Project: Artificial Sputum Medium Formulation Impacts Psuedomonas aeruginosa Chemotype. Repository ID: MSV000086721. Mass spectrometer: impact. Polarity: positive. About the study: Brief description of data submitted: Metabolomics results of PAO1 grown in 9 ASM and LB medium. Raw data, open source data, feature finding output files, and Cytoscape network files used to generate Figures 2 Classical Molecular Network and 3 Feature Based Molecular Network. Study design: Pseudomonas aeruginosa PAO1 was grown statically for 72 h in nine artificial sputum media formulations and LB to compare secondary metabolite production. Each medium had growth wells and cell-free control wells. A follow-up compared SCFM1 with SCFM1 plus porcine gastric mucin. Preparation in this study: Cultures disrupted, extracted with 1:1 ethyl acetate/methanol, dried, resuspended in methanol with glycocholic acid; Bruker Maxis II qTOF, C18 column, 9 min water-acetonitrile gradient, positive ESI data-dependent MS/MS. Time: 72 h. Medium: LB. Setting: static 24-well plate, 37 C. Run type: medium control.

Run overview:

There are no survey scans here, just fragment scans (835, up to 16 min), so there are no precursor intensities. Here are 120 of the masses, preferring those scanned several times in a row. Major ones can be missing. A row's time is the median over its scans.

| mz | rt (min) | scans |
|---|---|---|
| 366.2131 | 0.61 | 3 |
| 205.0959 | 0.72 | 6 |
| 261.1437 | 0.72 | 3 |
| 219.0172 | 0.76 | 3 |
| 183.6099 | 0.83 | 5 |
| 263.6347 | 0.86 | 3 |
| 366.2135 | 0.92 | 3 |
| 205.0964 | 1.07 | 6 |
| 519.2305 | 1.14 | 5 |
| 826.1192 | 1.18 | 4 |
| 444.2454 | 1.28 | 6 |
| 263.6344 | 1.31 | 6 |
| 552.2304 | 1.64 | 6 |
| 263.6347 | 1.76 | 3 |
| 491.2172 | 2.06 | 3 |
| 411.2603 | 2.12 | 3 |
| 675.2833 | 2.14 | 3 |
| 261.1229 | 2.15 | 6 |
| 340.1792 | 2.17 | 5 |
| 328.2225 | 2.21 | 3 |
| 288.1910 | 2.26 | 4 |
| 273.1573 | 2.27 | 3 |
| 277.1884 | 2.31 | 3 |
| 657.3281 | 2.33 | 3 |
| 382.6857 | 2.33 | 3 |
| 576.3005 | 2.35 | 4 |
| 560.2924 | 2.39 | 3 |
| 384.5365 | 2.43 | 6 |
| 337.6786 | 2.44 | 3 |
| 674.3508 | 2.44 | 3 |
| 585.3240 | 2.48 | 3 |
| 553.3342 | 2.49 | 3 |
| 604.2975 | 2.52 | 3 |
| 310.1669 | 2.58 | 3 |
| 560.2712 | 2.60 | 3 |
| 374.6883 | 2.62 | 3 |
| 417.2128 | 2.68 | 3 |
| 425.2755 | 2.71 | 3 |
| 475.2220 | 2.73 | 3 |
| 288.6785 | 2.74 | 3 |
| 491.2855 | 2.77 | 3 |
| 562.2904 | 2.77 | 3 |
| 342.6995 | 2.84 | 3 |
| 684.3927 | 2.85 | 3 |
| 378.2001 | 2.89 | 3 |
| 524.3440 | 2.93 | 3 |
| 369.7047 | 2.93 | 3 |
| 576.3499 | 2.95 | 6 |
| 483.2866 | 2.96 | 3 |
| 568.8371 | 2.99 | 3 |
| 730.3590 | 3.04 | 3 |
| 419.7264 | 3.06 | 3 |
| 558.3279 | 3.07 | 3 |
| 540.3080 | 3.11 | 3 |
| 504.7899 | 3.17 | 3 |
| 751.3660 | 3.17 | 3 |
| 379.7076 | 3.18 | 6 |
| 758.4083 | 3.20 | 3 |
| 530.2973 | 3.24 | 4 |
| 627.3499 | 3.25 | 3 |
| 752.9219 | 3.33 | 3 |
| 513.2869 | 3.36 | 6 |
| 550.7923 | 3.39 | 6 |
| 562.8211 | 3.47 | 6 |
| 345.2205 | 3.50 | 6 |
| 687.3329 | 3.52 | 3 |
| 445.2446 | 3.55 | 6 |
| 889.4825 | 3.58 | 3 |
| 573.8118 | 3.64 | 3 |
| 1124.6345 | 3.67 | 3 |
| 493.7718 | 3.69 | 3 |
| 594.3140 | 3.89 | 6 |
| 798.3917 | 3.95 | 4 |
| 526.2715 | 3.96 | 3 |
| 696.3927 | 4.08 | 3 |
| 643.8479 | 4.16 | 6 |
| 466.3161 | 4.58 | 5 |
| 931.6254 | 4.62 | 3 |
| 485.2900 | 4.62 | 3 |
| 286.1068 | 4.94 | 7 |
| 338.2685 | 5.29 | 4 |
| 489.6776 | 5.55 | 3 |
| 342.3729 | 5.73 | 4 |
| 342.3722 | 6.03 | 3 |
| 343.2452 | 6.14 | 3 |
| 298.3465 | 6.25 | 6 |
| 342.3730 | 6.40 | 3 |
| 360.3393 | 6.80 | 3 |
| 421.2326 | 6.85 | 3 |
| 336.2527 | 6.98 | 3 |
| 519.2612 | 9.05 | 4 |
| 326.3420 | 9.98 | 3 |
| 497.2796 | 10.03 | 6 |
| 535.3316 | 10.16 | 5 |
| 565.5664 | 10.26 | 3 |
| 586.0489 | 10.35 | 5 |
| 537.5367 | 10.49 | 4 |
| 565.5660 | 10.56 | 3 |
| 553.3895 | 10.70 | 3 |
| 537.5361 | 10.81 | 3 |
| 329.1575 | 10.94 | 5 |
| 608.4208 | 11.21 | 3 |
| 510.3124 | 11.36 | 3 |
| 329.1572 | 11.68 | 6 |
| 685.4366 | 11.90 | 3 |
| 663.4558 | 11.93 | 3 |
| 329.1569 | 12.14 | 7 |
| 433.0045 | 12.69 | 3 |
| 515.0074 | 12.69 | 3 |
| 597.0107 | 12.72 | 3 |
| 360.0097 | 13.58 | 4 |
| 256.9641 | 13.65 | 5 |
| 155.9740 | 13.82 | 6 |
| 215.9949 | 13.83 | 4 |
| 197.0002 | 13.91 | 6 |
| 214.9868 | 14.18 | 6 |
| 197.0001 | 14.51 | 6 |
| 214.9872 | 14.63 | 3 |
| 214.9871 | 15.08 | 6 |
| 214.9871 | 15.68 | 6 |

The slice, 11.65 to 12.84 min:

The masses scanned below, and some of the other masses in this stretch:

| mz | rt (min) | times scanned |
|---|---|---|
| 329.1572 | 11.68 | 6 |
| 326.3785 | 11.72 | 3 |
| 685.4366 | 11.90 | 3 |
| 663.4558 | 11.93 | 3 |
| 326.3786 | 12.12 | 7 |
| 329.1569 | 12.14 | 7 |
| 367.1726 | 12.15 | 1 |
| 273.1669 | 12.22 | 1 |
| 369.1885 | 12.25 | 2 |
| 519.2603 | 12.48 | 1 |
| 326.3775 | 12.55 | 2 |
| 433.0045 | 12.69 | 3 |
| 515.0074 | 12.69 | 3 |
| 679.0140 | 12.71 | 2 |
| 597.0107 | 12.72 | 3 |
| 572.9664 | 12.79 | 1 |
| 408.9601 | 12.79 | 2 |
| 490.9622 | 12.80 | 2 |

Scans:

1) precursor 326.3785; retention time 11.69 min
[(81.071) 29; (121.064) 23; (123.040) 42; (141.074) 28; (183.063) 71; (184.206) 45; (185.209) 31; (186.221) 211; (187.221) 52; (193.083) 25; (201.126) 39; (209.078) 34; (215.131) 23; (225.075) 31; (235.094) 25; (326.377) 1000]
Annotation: [M]+ of C22H48N; probably Didecyl-dimethylammonium, CCCCCCCCCC[N+](C)(C)CCCCCCCCCC or a near isomer.

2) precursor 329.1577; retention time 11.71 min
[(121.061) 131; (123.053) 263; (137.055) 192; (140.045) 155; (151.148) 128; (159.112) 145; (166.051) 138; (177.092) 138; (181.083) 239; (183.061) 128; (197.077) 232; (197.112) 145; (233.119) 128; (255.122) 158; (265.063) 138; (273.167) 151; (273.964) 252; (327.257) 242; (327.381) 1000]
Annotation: Ion formula probably C15H22N4NaO3+. Confidence 0.60.
Assigned peaks: 273.167: C13H22N4NaO+ (C2O2 lost); 181.083: C8H14NaO3+ (C7H8N4 lost); 159.112: C7H15N2O2+ (C8H7N2NaO lost); 151.148: C11H19+ (C4H3N4NaO3 lost); 140.045: C5H6N3O2+ (C10H16NNaO lost); 123.053: C4H8N2NaO+; 121.061: C3H9N2O3+

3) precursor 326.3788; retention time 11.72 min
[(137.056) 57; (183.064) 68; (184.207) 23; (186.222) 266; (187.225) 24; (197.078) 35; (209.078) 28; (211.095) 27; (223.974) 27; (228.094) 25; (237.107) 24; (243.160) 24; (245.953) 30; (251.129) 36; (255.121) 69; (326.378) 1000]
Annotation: [M]+ of C22H48N; probably Didecyl-dimethylammonium, CCCCCCCCCC[N+](C)(C)CCCCCCCCCC or a near isomer.

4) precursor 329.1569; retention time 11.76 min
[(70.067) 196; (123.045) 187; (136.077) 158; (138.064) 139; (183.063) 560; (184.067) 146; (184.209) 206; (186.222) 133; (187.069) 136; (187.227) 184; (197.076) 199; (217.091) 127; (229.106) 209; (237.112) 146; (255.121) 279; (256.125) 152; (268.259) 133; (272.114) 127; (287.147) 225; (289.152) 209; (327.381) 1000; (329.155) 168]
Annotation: Neutral losses: C2H2O to 287.147. Fragments with one fitting formula: 123.045 C7H7O2+.

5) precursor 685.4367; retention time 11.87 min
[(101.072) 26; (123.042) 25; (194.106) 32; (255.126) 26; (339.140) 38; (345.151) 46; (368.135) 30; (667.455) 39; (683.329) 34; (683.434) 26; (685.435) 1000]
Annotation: Composition C42H63NaO4P+; not identified further. This ion alone may not settle the call.

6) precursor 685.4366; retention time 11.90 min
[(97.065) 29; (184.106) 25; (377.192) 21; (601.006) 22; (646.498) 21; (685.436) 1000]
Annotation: Composition C42H63NaO4P+; not identified further. This ion alone may not settle the call.

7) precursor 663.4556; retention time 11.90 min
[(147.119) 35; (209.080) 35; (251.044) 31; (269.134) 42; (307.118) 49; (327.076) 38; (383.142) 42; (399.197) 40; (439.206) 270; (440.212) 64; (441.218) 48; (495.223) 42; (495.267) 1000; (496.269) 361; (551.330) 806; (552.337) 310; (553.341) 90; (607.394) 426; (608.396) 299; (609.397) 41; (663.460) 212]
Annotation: [M+H]+ of Tris(2,4-di-tert-butylphenyl)phosphate (C42H63O4P); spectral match. CC(C)(C)c1ccc(OP(=O)(Oc2ccc(C(C)(C)C)cc2C(C)(C)C)Oc2ccc(C(C)(C)C)cc2C(C)(C)C)c(C(C)(C)C)c1 Stereochemistry is not determined. (Organic phosphoric acids and derivatives).
Assigned peaks: 663.460: C42H64O4P+ (precursor); 607.394: C38H56O4P+ (C4H8 lost); 551.330: C34H48O4P+ (C8H16 lost); 495.267: C30H40O4P+ (C12H24 lost); 439.206: C26H32O4P+; 383.142: C22H24O4P+; 327.076: C18H16O4P+

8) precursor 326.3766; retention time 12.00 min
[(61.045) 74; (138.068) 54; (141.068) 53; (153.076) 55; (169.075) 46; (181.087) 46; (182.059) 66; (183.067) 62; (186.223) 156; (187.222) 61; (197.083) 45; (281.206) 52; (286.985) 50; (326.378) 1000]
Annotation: Composition C22H48N+; not identified further.

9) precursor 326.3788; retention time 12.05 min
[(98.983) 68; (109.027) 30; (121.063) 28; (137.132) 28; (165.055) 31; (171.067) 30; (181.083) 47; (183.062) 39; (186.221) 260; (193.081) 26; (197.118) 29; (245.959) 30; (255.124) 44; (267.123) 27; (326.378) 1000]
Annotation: [M]+ of C22H48N; probably Didecyl-dimethylammonium, CCCCCCCCCC[N+](C)(C)CCCCCCCCCC or a near isomer.

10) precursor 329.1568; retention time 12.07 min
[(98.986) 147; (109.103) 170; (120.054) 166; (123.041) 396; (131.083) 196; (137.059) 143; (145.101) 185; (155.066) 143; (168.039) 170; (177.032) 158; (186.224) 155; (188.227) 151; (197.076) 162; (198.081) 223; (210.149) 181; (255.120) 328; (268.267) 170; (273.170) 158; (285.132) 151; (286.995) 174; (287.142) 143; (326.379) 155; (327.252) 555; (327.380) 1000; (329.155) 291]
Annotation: Fragments with one fitting formula: 168.039 C6H6N3O3+, 145.101 C11H13+.

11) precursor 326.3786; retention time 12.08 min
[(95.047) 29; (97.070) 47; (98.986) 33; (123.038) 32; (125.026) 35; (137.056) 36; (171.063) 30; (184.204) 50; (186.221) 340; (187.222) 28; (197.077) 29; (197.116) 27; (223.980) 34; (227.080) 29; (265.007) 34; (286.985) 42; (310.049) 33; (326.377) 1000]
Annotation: [M]+ of C22H48N; a weak lead is Didecyl-dimethylammonium, CCCCCCCCCC[N+](C)(C)CCCCCCCCCC or something close to it. Confidence 0.60.
Candidates for C22H48N [M]+, with the chance of each: Didecyl-dimethylammonium, CCCCCCCCCC[N+](C)(C)CCCCCCCCCC 39%; something else 61%
Assigned peaks: 326.377: C22H48N+ (precursor); 186.221: C12H28N+ (C10H20 lost)

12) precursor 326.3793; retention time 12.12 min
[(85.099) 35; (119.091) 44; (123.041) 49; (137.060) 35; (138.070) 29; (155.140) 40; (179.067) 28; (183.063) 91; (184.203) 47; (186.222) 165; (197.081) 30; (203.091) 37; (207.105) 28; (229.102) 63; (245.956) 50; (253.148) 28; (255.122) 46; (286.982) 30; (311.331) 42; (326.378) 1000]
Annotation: [M]+ of C22H48N; a weak lead is Didecyl-dimethylammonium, CCCCCCCCCC[N+](C)(C)CCCCCCCCCC or something close to it.

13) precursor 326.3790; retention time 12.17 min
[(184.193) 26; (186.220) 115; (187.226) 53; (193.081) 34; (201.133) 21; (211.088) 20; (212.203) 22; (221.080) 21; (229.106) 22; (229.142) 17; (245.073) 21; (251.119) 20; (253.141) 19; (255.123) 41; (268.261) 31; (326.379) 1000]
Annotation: [M]+ of C22H48N; a weak lead is Didecyl-dimethylammonium, CCCCCCCCCC[N+](C)(C)CCCCCCCCCC or something close to it.

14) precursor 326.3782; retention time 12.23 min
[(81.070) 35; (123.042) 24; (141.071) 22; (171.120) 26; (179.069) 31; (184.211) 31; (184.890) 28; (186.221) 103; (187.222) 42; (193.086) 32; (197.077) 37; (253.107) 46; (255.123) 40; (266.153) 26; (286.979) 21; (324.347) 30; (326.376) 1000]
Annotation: [M]+ of C22H48N; probably Didecyl-dimethylammonium, CCCCCCCCCC[N+](C)(C)CCCCCCCCCC or a near isomer.

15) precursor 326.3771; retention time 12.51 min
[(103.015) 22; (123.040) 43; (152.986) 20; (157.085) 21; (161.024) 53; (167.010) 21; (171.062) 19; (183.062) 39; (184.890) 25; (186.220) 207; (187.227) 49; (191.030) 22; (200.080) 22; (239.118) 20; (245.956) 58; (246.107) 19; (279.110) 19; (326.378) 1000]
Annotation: [M]+ of C22H48N; a weak lead is Didecyl-dimethylammonium, CCCCCCCCCC[N+](C)(C)CCCCCCCCCC or something close to it.

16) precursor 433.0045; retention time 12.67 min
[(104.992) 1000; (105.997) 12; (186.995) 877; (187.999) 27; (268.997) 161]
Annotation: Likely salt cluster ion: C10H15O10Na6+. Confidence 0.87.

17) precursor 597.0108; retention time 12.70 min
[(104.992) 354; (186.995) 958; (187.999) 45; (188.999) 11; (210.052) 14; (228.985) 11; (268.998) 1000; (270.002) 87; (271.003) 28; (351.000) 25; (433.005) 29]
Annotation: Likely salt cluster ion: C14H21O14Na8+. Confidence 0.94.

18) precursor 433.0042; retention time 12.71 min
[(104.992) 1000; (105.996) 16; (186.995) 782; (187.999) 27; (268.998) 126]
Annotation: Likely salt cluster ion: C10H15O10Na6+. Confidence 0.87.

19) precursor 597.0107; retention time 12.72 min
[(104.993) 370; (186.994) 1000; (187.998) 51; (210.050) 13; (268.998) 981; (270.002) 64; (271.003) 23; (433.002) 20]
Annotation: Likely salt cluster ion: C14H21O14Na8+. Confidence 0.94.

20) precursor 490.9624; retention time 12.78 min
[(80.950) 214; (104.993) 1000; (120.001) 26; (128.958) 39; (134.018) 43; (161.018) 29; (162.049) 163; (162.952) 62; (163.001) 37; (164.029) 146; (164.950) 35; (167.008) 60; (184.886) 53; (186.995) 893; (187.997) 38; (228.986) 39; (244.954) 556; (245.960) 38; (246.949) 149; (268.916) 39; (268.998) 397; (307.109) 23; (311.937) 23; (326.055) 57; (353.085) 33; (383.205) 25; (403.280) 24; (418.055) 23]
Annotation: Likely salt cluster ion: C10H15O10ClNa7+. Confidence 0.83.

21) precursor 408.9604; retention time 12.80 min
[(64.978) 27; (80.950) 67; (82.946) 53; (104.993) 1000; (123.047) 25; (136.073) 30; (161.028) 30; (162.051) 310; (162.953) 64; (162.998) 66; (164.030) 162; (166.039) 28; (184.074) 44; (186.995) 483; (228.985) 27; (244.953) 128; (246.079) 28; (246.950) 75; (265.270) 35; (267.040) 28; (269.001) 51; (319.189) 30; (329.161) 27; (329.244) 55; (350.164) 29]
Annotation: Likely salt cluster ion: C8H12O8ClNa6+. Confidence 0.92.

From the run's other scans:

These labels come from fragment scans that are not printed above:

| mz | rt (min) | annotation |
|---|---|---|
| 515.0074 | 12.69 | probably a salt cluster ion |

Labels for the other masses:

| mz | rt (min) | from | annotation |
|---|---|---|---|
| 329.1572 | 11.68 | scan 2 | tentatively C15H22N4NaO3+ |
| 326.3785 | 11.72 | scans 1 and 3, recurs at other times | likely Didecyl-dimethylammonium or an isomer, C22H48N [M]+, usually a lab contaminant (perhaps background, or a peak's tail) |
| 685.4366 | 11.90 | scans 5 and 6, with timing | probably [M+Na]+ of the molecule that gives 663.4558 (putatively Tris(2,4-di-tert-butylphenyl)phosphate), usually a lab contaminant |
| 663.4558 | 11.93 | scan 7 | putatively Tris(2,4-di-tert-butylphenyl)phosphate, C42H63O4P [M+H]+, usually a lab contaminant |
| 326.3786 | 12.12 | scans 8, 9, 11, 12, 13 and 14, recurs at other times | likely Didecyl-dimethylammonium or an isomer, C22H48N [M]+, usually a lab contaminant (perhaps background, or a peak's tail) |
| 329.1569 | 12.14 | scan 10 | unknown |
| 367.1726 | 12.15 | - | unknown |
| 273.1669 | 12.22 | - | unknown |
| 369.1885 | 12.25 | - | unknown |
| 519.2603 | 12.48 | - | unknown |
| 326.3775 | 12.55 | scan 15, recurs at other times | tentatively Didecyl-dimethylammonium or an isomer, C22H48N [M]+, usually a lab contaminant (perhaps background, or a peak's tail) |
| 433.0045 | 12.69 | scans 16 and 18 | probably a salt cluster ion |
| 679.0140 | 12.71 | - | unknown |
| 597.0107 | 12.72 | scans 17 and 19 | probably a salt cluster ion |
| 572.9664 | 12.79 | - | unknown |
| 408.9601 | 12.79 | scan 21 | probably a salt cluster ion |
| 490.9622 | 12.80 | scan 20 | probably a salt cluster ion |

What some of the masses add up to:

- At 11.93 min, 2 masses probably come from one molecule, putatively Tris(2,4-di-tert-butylphenyl)phosphate (C42H63O4P), usually a lab contaminant: 663.4558 [M+H]+ and 685.4366 [M+Na]+.